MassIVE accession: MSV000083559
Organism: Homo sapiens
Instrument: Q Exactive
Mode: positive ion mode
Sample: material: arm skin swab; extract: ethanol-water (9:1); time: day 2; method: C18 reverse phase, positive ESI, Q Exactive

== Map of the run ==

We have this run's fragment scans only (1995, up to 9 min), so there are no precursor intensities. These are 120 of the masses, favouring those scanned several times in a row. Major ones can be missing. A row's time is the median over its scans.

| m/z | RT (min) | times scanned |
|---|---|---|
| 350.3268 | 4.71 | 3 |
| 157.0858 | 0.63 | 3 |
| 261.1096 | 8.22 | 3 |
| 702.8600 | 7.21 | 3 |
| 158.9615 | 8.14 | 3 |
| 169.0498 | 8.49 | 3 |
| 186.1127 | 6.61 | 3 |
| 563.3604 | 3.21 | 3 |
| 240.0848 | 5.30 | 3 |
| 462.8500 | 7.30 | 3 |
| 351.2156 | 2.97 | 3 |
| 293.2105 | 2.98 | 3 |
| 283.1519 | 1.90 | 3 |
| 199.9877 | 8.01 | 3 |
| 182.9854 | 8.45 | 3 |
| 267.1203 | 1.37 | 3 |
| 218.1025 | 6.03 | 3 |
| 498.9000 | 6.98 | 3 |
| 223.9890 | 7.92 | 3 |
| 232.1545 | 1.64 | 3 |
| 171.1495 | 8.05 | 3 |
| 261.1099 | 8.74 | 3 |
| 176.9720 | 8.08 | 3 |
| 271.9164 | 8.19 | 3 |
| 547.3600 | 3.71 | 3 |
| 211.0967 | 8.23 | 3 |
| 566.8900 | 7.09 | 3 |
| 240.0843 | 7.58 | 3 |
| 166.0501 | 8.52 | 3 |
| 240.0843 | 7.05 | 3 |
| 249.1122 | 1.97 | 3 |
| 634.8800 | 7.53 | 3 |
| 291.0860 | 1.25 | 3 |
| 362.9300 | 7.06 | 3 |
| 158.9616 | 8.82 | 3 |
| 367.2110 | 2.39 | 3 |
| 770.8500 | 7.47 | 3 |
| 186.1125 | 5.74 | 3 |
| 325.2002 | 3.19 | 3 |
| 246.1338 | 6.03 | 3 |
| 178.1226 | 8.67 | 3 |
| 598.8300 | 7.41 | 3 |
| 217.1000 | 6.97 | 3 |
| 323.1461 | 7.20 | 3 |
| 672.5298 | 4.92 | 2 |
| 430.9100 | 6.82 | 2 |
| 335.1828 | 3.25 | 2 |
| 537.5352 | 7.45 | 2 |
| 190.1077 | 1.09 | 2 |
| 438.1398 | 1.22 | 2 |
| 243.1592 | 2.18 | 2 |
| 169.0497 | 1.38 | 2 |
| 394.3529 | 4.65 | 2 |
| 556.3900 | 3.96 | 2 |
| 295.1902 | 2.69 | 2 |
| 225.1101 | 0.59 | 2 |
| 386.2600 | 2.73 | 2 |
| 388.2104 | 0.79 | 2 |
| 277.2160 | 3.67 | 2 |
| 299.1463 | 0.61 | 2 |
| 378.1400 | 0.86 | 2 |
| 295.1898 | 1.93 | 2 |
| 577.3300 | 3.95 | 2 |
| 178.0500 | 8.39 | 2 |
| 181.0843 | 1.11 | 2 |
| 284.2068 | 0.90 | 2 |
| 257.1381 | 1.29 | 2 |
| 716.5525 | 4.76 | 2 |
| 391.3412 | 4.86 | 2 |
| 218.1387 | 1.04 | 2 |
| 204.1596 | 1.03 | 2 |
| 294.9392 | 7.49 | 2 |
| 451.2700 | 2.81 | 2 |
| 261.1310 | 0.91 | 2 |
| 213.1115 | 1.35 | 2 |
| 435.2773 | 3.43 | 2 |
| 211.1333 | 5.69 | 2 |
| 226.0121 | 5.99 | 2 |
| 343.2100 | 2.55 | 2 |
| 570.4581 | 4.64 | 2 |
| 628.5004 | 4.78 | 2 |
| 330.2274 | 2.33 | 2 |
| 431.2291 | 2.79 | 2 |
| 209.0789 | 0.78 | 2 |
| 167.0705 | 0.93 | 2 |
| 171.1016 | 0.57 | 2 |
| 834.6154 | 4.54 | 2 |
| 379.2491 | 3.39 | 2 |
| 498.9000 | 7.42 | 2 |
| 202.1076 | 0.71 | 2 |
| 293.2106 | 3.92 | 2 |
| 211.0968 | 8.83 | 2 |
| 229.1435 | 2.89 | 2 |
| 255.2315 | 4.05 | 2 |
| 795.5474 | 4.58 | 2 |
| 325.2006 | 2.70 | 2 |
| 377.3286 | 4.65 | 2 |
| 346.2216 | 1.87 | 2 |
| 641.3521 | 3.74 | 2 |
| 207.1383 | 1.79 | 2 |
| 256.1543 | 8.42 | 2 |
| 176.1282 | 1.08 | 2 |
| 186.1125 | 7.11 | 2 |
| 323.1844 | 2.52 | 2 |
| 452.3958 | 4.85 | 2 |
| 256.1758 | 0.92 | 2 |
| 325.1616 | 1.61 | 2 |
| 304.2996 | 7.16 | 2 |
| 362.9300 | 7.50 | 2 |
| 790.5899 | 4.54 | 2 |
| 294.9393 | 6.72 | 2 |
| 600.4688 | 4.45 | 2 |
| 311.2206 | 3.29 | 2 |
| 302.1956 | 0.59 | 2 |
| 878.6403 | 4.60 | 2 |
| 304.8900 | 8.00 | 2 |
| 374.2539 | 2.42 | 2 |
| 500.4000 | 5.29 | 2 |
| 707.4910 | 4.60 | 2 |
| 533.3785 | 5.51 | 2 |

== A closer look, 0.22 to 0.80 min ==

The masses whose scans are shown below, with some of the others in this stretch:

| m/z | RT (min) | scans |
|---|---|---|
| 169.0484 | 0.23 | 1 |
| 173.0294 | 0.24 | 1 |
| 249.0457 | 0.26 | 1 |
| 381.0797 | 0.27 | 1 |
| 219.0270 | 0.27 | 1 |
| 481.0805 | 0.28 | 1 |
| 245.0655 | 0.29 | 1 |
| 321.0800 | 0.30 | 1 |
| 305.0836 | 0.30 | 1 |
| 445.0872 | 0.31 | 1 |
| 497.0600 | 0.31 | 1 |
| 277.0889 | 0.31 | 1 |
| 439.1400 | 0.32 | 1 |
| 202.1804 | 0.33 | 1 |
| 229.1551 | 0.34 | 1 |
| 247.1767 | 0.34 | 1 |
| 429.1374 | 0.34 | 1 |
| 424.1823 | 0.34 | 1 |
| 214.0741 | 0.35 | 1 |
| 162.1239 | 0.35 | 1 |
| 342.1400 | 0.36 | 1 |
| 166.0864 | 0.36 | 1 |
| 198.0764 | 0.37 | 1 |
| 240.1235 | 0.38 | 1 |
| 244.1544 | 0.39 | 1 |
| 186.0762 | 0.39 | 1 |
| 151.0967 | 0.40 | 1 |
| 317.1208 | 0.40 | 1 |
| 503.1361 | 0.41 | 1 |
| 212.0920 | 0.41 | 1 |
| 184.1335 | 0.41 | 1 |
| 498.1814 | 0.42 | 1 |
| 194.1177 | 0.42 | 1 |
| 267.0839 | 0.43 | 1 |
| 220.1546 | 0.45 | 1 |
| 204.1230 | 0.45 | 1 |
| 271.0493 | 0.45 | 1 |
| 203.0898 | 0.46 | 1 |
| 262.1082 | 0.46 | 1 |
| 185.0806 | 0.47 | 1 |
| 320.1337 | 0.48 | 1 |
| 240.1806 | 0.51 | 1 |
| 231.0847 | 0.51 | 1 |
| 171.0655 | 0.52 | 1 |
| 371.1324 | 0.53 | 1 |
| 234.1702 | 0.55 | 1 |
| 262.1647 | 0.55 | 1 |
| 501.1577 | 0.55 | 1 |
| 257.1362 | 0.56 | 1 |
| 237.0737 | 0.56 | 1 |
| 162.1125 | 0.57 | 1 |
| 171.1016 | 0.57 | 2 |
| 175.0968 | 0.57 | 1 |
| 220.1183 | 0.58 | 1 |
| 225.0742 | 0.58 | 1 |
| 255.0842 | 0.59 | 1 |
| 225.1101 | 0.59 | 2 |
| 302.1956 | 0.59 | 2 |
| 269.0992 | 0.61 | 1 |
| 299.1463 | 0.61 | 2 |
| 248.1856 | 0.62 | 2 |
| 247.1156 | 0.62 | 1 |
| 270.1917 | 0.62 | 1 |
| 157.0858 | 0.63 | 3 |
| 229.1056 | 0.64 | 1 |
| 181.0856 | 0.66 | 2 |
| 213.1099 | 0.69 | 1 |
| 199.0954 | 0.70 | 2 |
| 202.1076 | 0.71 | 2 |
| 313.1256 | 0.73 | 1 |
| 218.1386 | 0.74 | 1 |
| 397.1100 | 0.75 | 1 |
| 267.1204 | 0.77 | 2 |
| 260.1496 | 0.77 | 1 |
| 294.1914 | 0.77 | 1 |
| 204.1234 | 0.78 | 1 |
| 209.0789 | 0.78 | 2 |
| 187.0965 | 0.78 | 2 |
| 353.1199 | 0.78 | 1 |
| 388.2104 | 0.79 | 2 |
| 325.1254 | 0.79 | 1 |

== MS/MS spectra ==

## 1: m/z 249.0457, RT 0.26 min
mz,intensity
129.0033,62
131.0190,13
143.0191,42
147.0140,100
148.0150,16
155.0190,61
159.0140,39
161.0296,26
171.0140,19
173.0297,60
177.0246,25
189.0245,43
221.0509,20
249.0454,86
Precursor loses CO to 221.0509, C2H4O2 to 189.0245. Formula candidates: C6H9N4O7+, score 0.16.

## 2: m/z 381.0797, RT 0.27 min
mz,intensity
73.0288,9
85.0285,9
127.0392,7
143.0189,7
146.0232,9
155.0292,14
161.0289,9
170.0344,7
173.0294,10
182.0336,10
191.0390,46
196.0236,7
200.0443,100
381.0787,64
Tentative composition C15H18NaO10+. This scan alone may not settle the call. Confidence 0.78.
Fragment ions: m/z 381.0787 precursor | m/z 200.0443 C10H9NaO3+• | m/z 182.0336 C10H7NaO2+• | m/z 127.0392 C6H7O3+ | m/z 85.0285 C4H5O2+ | m/z 73.0288 C3H5O2+

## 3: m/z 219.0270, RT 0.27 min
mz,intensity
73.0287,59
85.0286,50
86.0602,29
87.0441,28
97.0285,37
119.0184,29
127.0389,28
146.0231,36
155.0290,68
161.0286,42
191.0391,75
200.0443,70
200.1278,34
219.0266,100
Tentative composition C6H12KO6+. This scan alone may not settle the call. Some main peaks are unassigned, so the spectrum may be mixed.

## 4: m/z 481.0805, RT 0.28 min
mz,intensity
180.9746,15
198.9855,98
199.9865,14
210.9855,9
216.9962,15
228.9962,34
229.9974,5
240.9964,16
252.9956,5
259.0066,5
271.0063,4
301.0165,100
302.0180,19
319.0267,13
Precursor loses C6H10O5 to 319.0267, C6H12O6 to 301.0165.

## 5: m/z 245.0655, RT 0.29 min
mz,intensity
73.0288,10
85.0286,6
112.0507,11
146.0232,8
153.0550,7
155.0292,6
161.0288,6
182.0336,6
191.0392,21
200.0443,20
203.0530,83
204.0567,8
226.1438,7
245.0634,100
Precursor loses CH3NO to 200.0443. Fragments with one fitting formula: 85.0286 C4H5O2+, 73.0288 C3H5O2+.

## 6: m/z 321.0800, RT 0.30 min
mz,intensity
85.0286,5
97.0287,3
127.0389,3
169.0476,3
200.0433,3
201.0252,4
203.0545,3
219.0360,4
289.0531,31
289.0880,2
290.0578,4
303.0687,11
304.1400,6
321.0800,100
C10H18NaO10+; most likely C10H18O10 as [M+Na]+. No structure assigned. Confidence 0.77.
Fragment ions: m/z 321.0800 precursor | m/z 303.0687 C10H16NaO9+ | m/z 289.0531 C9H14NaO9+ | m/z 203.0545 C8H11O6+ | m/z 169.0476 C6H10NaO4+ | m/z 127.0389 C6H7O3+ | m/z 97.0287 C5H5O2+ | m/z 85.0286 C4H5O2+
Candidates for C10H18O10 [M+Na]+, with the chance of each: COC1(C(=O)O)OC(C(O)C(O)CO)C(O)C(O)C1O (in silico): 0.10 | something else: 0.90

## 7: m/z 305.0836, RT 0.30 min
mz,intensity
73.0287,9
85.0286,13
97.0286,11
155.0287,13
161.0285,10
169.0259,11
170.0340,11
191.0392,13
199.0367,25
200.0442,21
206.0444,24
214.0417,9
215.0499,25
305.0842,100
Tentative composition C10H18NaO9+. This scan alone may not settle the call.

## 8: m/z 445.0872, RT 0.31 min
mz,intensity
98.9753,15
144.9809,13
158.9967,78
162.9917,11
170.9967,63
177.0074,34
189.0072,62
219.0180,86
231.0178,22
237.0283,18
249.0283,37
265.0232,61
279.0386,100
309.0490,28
Precursor loses C6H12O6 to 265.0232. Formula candidates: C11H27O14P2+, score 0.12.

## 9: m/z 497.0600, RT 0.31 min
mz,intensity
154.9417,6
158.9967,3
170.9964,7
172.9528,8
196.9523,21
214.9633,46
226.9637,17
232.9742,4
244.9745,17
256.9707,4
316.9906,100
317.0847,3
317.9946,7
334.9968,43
Likely inorganic or metal-containing ion. Confidence 0.80.

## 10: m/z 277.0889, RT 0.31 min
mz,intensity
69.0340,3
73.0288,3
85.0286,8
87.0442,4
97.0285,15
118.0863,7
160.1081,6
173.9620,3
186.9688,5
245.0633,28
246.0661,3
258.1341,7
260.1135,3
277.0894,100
C9H18NaO8+; most likely C9H18O8 as [M+Na]+. No structure assigned. Confidence 0.91.
Fragment ions: m/z 277.0894 precursor | m/z 245.0633 C8H14NaO7+ | m/z 97.0285 C5H5O2+ | m/z 87.0442 C4H7O2+ | m/z 85.0286 C4H5O2+ | m/z 73.0288 C3H5O2+ | m/z 69.0340 C4H5O+
Candidates for C9H18O8 [M+Na]+, with the chance of each: 2-methoxy-6-(1,2,3-trihydroxypropyl)oxane-3,4,5-triol, COC1OC(C(O)C(O)CO)C(O)C(O)C1O: 0.10 | COC1(CO)OC(C(O)CO)C(O)C(O)C1O (in silico): 0.05 | something else: 0.85

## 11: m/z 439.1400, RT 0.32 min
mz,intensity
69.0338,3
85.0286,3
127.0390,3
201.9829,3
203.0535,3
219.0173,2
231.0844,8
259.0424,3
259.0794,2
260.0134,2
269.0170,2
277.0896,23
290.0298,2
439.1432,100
C15H28NaO13+; most likely C15H28O13 as [M+Na]+. No structure assigned. This scan alone may not settle the call. Confidence 0.71.
Fragment ions: m/z 439.1432 precursor | m/z 277.0896 C9H18NaO8+ | m/z 259.0794 C9H16NaO7+ | m/z 259.0424 C8H12NaO8+ | m/z 231.0844 C8H16NaO6+ | m/z 203.0535 C6H12NaO6+ | m/z 127.0390 C6H7O3+ | m/z 85.0286 C4H5O2+ | m/z 69.0338 C4H5O+

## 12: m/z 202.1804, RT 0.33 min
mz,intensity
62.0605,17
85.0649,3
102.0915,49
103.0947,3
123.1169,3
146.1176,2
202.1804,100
Neutral formula C11H23NO2 ([M+H]+); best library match 4-Hydroxy-1-(2-hydroxyethyl)-2,2,6,6-tetramethylpiperidine, SMILES CC1(C)CC(O)CC(C)(C)N1CCO. Stereochemistry is not determined.
Fragment ions: m/z 202.1804 precursor | m/z 146.1176 C7H16NO2+ | m/z 123.1169 C9H15+ | m/z 102.0915 C5H12NO+ | m/z 85.0649 C5H9O+ | m/z 62.0605 C2H8NO+

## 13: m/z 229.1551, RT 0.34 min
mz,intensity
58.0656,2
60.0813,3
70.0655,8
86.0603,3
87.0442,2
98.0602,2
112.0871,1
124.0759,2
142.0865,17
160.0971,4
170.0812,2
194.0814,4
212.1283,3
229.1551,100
Likely Tmap, CC(C(=O)N1CCCC1C(=O)[O-])[N+](C)(C)C (C11H21N2O3, [M]+). Confidence 0.77.
Fragment ions: m/z 229.1551 precursor | m/z 212.1283 C11H18NO3+ | m/z 170.0812 C8H12NO3+ | m/z 160.0971 C7H14NO3+ | m/z 142.0865 C7H12NO2+ | m/z 124.0759 C7H10NO+ | m/z 98.0602 C5H8NO+ | m/z 87.0442 C4H7O2+ | m/z 86.0603 C4H8NO+ | m/z 70.0655 C4H8N+ pyrrolinium (proline/pyrrolidine immonium) | m/z 60.0813 C3H10N+ protonated trimethylamine | m/z 58.0656 C3H8N+
Candidates for C11H20N2O3 [M]+, with the chance of each: Tmap, CC(C(=O)N1CCCC1C(=O)[O-])[N+](C)(C)C: 0.77 | something else: 0.23

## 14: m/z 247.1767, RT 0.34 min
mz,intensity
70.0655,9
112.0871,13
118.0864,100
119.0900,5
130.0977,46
Fragments with one fitting formula: 118.0864 C5H12NO2+, 70.0655 C4H8N+. Formula candidates: C10H23N4O3+, score 0.45.

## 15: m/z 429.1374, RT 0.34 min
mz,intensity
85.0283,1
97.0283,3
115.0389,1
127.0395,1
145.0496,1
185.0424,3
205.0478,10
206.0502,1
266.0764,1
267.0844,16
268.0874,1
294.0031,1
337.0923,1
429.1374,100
Tentatively COc1cc(C(O)C(O)CO)cc(OC)c1OC1OC(CO)C(O)C(O)C1O or a related isomer (C17H26O11, [M+Na]+). Confidence 0.69. Likely class: Organooxygen compounds.
Fragment ions: m/z 429.1374 precursor | m/z 337.0923 C16H17O8+ | m/z 267.0844 C11H16NaO6+ | m/z 205.0478 C9H10NaO4+ | m/z 185.0424 C6H10NaO5+ | m/z 127.0395 C6H7O3+ | m/z 115.0389 C5H7O3+ | m/z 97.0283 C5H5O2+ | m/z 85.0283 C4H5O2+

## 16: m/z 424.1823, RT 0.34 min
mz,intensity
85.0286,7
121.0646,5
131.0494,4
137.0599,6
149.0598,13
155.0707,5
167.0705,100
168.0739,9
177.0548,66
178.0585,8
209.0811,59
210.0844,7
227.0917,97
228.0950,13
Comes out with scan 15, and the two masses fit one molecule, C17H26O11, as [M+Na]+ there and [M+NH4]+ here. That would make the ion C17H30NO11+.
Fragment ions: m/z 227.0917 C11H15O5+ | m/z 209.0811 C11H13O4+ | m/z 177.0548 C10H9O3+ | m/z 167.0705 C9H11O3+ | m/z 155.0707 C8H11O3+ | m/z 149.0598 C9H9O2+ | m/z 137.0599 C8H9O2+ | m/z 121.0646 C8H9O+ | m/z 85.0286 C4H5O2+
Candidates for C17H26O11 [M+NH4]+, with the chance of each: COc1cc(C(O)C(O)CO)cc(OC)c1OC1OC(CO)C(O)C(O)C1O: 0.15 | COc1cc(C(O)C(CO)OC2OC(CO)C(O)C(O)C2O)cc(OC)c1O: 0.13 | COc1cc(C(OC2OC(CO)C(O)C(O)C2O)C(O)CO)cc(OC)c1O: 0.12 | COc1cc(C(O)C(O)COC2OC(CO)C(O)C(O)C2O)cc(OC)c1O: 0.03 | something else: 0.57

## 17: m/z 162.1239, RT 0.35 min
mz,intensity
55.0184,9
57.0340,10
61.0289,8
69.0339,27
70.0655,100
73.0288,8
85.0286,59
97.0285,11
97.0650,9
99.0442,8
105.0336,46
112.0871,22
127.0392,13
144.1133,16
C6H16N3O2+; most likely C6H15N3O2 as [M+H]+. No structure assigned. Confidence 0.93.
Fragment ions: m/z 144.1133 C6H14N3O+ | m/z 112.0871 C5H10N3+ | m/z 85.0286 C4H5O2+ | m/z 73.0288 C3H5O2+ | m/z 70.0655 C4H8N+ | m/z 69.0339 C4H5O+ | m/z 61.0289 C2H5O2+ | m/z 57.0340 C3H5O+ | m/z 55.0184 C3H3O+

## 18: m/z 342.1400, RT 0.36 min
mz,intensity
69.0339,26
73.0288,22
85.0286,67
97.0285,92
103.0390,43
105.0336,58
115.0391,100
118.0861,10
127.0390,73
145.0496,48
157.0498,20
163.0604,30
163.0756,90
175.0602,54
C12H24NO10+; most likely C12H20O10 as [M+NH4]+. No structure assigned. Confidence 0.97.
Fragment ions: m/z 175.0602 C7H11O5+ | m/z 163.0756 C10H11O2+ | m/z 163.0604 C6H11O5+ | m/z 157.0498 C7H9O4+ | m/z 145.0496 C6H9O4+ | m/z 127.0390 C6H7O3+ | m/z 115.0391 C5H7O3+ | m/z 105.0336 C7H5O+ | m/z 103.0390 C4H7O3+ | m/z 97.0285 C5H5O2+ | m/z 85.0286 C4H5O2+ | m/z 73.0288 C3H5O2+ | m/z 69.0339 C4H5O+

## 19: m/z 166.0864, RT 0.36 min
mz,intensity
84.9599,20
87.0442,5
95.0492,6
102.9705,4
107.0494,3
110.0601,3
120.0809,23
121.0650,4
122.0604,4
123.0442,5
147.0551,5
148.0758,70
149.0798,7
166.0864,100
Composition C9H12NO2+; not identified further. Confidence 1.00.
Fragment ions: m/z 166.0864 precursor | m/z 148.0758 C9H10NO+ | m/z 123.0442 C7H7O2+ | m/z 122.0604 C7H8NO+ | m/z 121.0650 C8H9O+ | m/z 120.0809 C8H10N+ | m/z 110.0601 C6H8NO+ | m/z 107.0494 C7H7O+ | m/z 95.0492 C6H7O+ | m/z 87.0442 C4H7O2+

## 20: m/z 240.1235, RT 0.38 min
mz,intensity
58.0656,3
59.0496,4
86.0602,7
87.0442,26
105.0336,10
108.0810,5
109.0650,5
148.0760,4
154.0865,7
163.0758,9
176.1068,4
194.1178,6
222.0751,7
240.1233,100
Tentative composition C12H18NO4+. Confidence 0.79.
Fragment ions: m/z 240.1233 precursor | m/z 194.1178 C11H16NO2+ | m/z 176.1068 C11H14NO+ | m/z 163.0758 C10H11O2+ | m/z 154.0865 C8H12NO2+ | m/z 148.0760 C9H10NO+ | m/z 109.0650 C7H9O+ | m/z 108.0810 C7H10N+ | m/z 105.0336 C7H5O+ | m/z 87.0442 C4H7O2+ | m/z 86.0602 C4H8NO+ | m/z 59.0496 C3H7O+ | m/z 58.0656 C3H8N+

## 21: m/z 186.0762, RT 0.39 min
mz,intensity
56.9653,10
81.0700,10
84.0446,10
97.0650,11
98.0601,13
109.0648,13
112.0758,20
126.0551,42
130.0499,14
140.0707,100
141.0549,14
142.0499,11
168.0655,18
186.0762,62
Composition C8H12NO4+; not identified further. Confidence 0.99.
Fragment ions: m/z 186.0762 precursor | m/z 168.0655 C8H10NO3+ | m/z 142.0499 C6H8NO3+ | m/z 141.0549 C7H9O3+ | m/z 140.0707 C7H10NO2+ | m/z 130.0499 C5H8NO3+ | m/z 126.0551 C6H8NO2+ | m/z 112.0758 C6H10NO+ | m/z 109.0648 C7H9O+ | m/z 98.0601 C5H8NO+ | m/z 97.0650 C6H9O+ | m/z 84.0446 C4H6NO+ | m/z 81.0700 C6H9+

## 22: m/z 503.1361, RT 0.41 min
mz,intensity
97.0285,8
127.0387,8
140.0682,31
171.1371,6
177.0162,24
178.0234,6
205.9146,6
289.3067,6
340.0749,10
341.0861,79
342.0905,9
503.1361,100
C19H28NaO14+; most likely C19H28O14 as [M+Na]+. No structure assigned. Confidence 0.94. Likely class: Organooxygen compounds.
Fragment ions: m/z 503.1361 precursor | m/z 340.0749 C13H17NaO9+• | m/z 177.0162 C7H6NaO4+ | m/z 171.1371 C10H19O2+ | m/z 127.0387 C6H7O3+ | m/z 97.0285 C5H5O2+
Candidates for C19H28O14 [M+Na]+, with the chance of each: COc1cc(O)cc(OC2OC(CO)C(O)C(O)C2O)c1OC1OC(CO)C(O)C(O)C1O (in silico): 0.11 | COc1c(OC2OC(CO)C(O)C(O)C2O)ccc(OC2OC(CO)C(O)C(O)C2O)c1O (in silico): 0.04 | COc1cc(OC2OC(CO)C(O)C(O)C2O)cc(O)c1OC1OC(CO)C(O)C(O)C1O (in silico): 0.04 | something else: 0.81

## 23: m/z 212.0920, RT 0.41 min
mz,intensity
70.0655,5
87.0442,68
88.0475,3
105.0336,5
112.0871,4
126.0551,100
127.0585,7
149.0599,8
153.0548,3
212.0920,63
Composition C10H14NO4+; not identified further. Confidence 0.99. Likely class: Pyridines and derivatives.
Fragment ions: m/z 212.0920 precursor | m/z 149.0599 C9H9O2+ | m/z 126.0551 C6H8NO2+ | m/z 105.0336 C7H5O+ | m/z 87.0442 C4H7O2+ | m/z 70.0655 C4H8N+
Candidates for C10H13NO4 [M+H]+, with the chance of each: 4-(3-hydroxy-2-methyl-4-oxo-1-pyridinyl)butanoic acid, Cc1c(O)c(=O)ccn1CCCC(=O)O: 0.27 | something else: 0.73

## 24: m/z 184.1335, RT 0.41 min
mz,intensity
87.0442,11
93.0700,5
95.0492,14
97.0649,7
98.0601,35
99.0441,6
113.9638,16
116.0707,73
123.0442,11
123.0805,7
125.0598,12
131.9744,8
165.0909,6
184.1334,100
C10H18NO2+; most likely C10H17NO2 as [M+H]+. No structure assigned. Confidence 0.90.
Fragment ions: m/z 184.1334 precursor | m/z 125.0598 C7H9O2+ | m/z 116.0707 C5H10NO2+ | m/z 99.0441 C5H7O2+ | m/z 98.0601 C5H8NO+ | m/z 97.0649 C6H9O+ | m/z 95.0492 C6H7O+ | m/z 93.0700 C7H9+ | m/z 87.0442 C4H7O2+

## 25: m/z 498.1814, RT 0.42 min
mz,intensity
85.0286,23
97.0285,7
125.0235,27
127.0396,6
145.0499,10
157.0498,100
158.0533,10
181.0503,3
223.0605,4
Appears at about the same time as scan 22, and together they fit one molecule, C19H28O14, as [M+Na]+ there and [M+NH4]+ here. So this ion is probably C19H32NO14+.
Fragment ions: m/z 157.0498 C7H9O4+ | m/z 145.0499 C6H9O4+ | m/z 127.0396 C6H7O3+ | m/z 125.0235 C6H5O3+ | m/z 97.0285 C5H5O2+ | m/z 85.0286 C4H5O2+
Candidates for C19H28O14 [M+NH4]+, with the chance of each: COc1cc(OC2OC(COC3OC(CO)C(O)C(O)C3O)C(O)C(O)C2O)cc(O)c1O (in silico): 0.09 | COc1c(O)cc(OC2OC(COC3OC(CO)C(O)C(O)C3O)C(O)C(O)C2O)cc1O (in silico): 0.04 | something else: 0.87

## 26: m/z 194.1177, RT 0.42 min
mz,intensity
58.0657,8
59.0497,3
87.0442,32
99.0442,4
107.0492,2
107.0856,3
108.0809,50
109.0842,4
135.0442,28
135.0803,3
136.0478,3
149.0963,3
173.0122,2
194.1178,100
Composition C11H16NO2+; not identified further. Confidence 0.99.
Fragment ions: m/z 194.1178 precursor | m/z 149.0963 C10H13O+ | m/z 135.0803 C9H11O+ | m/z 135.0442 C8H7O2+ | m/z 108.0809 C7H10N+ | m/z 107.0856 C8H11+ | m/z 107.0492 C7H7O+ | m/z 99.0442 C5H7O2+ | m/z 87.0442 C4H7O2+ | m/z 59.0497 C3H7O+ | m/z 58.0657 C3H8N+

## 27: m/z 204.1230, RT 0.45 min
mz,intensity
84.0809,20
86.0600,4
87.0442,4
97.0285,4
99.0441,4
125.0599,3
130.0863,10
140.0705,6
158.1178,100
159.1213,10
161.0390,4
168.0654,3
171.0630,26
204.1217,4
Composition C9H18NO4+; not identified further. Confidence 1.00. Likely class: Carboxylic acids and derivatives.
Fragment ions: m/z 204.1217 precursor | m/z 158.1178 C8H16NO2+ | m/z 140.0705 C7H10NO2+ | m/z 130.0863 C6H12NO2+ | m/z 87.0442 C4H7O2+ | m/z 86.0600 C4H8NO+ | m/z 84.0809 C5H10N+

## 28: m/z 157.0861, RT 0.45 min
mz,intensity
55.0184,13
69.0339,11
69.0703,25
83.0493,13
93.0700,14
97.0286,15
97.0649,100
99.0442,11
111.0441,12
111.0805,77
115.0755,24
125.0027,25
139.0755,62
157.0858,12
Composition C8H13O3+; not identified further. Confidence 1.00.
Fragment ions: m/z 157.0858 precursor | m/z 139.0755 C8H11O2+ | m/z 115.0755 C6H11O2+ | m/z 111.0805 C7H11O+ | m/z 111.0441 C6H7O2+ | m/z 99.0442 C5H7O2+ | m/z 97.0649 C6H9O+ | m/z 97.0286 C5H5O2+ | m/z 93.0700 C7H9+ | m/z 83.0493 C5H7O+ | m/z 69.0703 C5H9+ | m/z 69.0339 C4H5O+ | m/z 55.0184 C3H3O+

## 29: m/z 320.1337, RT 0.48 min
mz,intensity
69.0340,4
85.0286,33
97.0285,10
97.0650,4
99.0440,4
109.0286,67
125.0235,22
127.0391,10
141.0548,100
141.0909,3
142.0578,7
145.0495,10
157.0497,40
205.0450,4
C13H22NO8+; most likely C13H18O8 as [M+NH4]+. No structure assigned. Confidence 0.98. Likely class: Organooxygen compounds.
Fragment ions: m/z 157.0497 C7H9O4+ | m/z 145.0495 C6H9O4+ | m/z 141.0548 C7H9O3+ | m/z 127.0391 C6H7O3+ | m/z 125.0235 C6H5O3+ | m/z 109.0286 C6H5O2+ | m/z 97.0285 C5H5O2+ | m/z 85.0286 C4H5O2+ | m/z 69.0340 C4H5O+
Candidates for C13H18O8 [M+NH4]+, with the chance of each: Methoxybenzenediol + O-Hex, COc1cc(O)ccc1OC1OC(CO)C(O)C(O)C1O: 0.26 | COc1cc(O)cc(OC2OC(CO)C(O)C(O)C2O)c1: 0.13 | Tachioside, COc1cc(OC2OC(CO)C(O)C(O)C2O)ccc1O: 0.12 | COc1ccc(O)c(OC2OC(CO)C(O)C(O)C2O)c1: 0.07 | COc1c(O)cccc1OC1OC(CO)C(O)C(O)C1O: 0.06 | something else: 0.36

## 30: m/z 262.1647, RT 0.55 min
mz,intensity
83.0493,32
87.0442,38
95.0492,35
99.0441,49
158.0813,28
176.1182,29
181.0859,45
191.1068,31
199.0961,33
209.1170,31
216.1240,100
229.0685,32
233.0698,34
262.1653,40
Composition C12H24NO5+; not identified further. Confidence 0.98.
Fragment ions: m/z 262.1653 precursor | m/z 216.1240 C10H18NO4+ | m/z 209.1170 C12H17O3+ | m/z 199.0961 C10H15O4+ | m/z 191.1068 C12H15O2+ | m/z 181.0859 C10H13O3+ | m/z 158.0813 C7H12NO3+ | m/z 99.0441 C5H7O2+ | m/z 95.0492 C6H7O+ | m/z 87.0442 C4H7O2+ | m/z 83.0493 C5H7O+

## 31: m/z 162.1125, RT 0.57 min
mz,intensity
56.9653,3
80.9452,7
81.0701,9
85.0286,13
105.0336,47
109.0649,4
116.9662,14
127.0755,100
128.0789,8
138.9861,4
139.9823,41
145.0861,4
C7H16NO3+; most likely C7H12O3 as [M+NH4]+. No structure assigned. Confidence 0.95.
Fragment ions: m/z 127.0755 C7H11O2+ | m/z 85.0286 C4H5O2+ | m/z 81.0701 C6H9+

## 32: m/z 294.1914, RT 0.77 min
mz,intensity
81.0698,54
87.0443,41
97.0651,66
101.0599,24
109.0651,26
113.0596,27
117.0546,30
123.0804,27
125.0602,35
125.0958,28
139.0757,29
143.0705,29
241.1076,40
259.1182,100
Tentative composition C13H28NO6+. Another ion of the same compound would help confirm this. Confidence 0.58.
Fragment ions: m/z 143.0705 C7H11O3+ | m/z 139.0757 C8H11O2+ | m/z 125.0602 C7H9O2+ | m/z 117.0546 C5H9O3+ | m/z 113.0596 C6H9O2+ | m/z 109.0651 C7H9O+ | m/z 101.0599 C5H9O2+ | m/z 97.0651 C6H9O+ | m/z 87.0443 C4H7O2+ | m/z 81.0698 C6H9+

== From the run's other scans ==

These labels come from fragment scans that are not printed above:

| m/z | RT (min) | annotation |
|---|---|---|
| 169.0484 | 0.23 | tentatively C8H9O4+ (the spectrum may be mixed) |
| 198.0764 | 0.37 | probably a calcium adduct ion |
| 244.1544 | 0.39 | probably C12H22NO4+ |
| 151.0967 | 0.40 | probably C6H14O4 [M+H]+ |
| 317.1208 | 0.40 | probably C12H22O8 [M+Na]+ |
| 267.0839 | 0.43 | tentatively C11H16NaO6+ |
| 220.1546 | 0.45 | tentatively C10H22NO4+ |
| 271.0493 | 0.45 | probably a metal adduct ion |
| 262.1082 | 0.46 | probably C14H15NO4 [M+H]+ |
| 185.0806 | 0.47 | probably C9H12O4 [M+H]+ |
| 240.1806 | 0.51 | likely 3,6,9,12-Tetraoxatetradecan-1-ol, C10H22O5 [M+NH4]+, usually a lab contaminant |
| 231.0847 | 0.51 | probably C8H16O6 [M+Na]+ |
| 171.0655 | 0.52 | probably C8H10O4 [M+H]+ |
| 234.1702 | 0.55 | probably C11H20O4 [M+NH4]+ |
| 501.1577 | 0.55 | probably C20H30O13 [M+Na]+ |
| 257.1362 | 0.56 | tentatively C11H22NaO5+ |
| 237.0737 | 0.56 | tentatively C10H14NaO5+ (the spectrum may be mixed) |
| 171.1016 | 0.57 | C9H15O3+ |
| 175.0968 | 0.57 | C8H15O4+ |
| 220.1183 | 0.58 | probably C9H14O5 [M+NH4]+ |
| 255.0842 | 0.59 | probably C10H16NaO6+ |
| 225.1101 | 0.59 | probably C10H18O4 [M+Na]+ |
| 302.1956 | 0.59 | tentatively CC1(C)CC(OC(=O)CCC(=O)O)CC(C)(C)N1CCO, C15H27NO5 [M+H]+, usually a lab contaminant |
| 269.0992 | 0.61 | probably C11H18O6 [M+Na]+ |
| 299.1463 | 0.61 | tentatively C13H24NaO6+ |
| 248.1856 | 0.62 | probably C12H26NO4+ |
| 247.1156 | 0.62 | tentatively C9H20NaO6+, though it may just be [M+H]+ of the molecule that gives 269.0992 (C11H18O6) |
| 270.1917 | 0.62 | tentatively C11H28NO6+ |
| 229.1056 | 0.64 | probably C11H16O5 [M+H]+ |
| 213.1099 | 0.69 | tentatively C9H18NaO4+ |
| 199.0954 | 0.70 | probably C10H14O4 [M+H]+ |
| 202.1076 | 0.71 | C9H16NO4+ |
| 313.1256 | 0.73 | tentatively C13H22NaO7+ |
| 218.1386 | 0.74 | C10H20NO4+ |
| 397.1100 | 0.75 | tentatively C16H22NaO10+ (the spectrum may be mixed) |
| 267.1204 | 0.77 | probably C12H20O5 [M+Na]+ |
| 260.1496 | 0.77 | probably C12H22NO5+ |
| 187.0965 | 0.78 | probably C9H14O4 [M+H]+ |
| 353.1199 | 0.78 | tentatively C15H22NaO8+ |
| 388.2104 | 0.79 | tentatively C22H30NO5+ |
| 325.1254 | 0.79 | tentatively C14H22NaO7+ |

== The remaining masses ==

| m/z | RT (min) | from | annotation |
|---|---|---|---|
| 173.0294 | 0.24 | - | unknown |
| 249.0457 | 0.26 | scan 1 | unknown |
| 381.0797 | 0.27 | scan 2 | tentatively C15H18NaO10+ |
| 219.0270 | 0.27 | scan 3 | tentatively C6H12KO6+ (the spectrum may be mixed) |
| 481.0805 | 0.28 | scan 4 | unknown |
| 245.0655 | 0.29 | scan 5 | unknown |
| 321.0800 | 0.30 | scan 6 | probably C10H18O10 [M+Na]+ |
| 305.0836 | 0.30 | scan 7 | tentatively C10H18NaO9+ |
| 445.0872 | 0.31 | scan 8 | unknown |
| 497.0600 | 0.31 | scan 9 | probably an inorganic or metal-containing ion |
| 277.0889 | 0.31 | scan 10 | probably C9H18O8 [M+Na]+ |
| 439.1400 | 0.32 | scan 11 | probably C15H28O13 [M+Na]+ |
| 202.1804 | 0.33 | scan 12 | putatively 4-Hydroxy-1-(2-hydroxyethyl)-2,2,6,6-tetramethylpiperidine, C11H23NO2 [M+H]+, usually a lab contaminant |
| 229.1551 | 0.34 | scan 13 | likely Tmap, C11H21N2O3 [M]+ |
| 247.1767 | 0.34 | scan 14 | unknown |
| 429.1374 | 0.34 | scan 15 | tentatively COc1cc(C(O)C(O)CO)cc(OC)c1OC1OC(CO)C(O)C(O)C1O or an isomer, C17H26O11 [M+Na]+ |
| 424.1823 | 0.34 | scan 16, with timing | probably [M+NH4]+ of the molecule that gives 429.1374 (C17H26O11) |
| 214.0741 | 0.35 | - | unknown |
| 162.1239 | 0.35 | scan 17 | probably C6H15N3O2 [M+H]+ |
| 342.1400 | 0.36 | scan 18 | probably C12H20O10 [M+NH4]+ |
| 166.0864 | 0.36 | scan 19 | C9H12NO2+ |
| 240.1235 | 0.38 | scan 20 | tentatively C12H18NO4+ |
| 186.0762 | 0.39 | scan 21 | C8H12NO4+ |
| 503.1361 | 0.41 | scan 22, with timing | probably [M+Na]+ of the molecule that gives 498.1814 (C19H28O14) |
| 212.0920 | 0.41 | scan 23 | C10H14NO4+ |
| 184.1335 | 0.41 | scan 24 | probably C10H17NO2 [M+H]+ |
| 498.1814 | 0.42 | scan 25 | probably C19H28O14 [M+NH4]+ |
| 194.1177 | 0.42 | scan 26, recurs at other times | C11H16NO2+ (perhaps background, or a peak's tail) |
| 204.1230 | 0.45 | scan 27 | C9H18NO4+ |
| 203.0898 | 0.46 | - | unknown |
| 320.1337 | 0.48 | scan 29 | probably C13H18O8 [M+NH4]+ |
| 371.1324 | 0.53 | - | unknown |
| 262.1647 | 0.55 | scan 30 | C12H24NO5+ |
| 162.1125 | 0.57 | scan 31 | probably C7H12O3 [M+NH4]+ |
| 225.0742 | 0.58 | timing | probably [M+Na]+ of the molecule that gives 220.1183 (C9H14O5) |
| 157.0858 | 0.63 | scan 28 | C8H13O3+ |
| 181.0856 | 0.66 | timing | probably [M+H-H2O]+ of the molecule that gives 199.0954 (C10H14O4) |
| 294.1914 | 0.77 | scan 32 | tentatively C13H28NO6+ |
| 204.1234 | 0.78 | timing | probably [M+NH4]+ of the molecule that gives 187.0965 (C9H14O4) |
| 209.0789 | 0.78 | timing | probably [M+Na]+ of the molecule that gives 187.0965 (C9H14O4) |

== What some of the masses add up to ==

- At 0.34 min, 2 masses probably come from one molecule, tentatively COc1cc(C(O)C(O)CO)cc(OC)c1OC1OC(CO)C(O)C(O)C1O or an isomer (C17H26O11): 429.1374 [M+Na]+ and 424.1823 [M+NH4]+.
- At 0.42 min, 2 masses probably come from one molecule, C19H28O14: 498.1814 [M+NH4]+ and 503.1361 [M+Na]+.
- At 0.58 min, 2 masses probably come from one molecule, C9H14O5: 220.1183 [M+NH4]+ and 225.0742 [M+Na]+.
- At 0.70 min, 2 masses probably come from one molecule, C10H14O4: 199.0954 [M+H]+ and 181.0856 [M+H-H2O]+.
- At 0.78 min, 3 masses probably come from one molecule, C9H14O4: 187.0965 [M+H]+, 209.0789 [M+Na]+ and 204.1234 [M+NH4]+.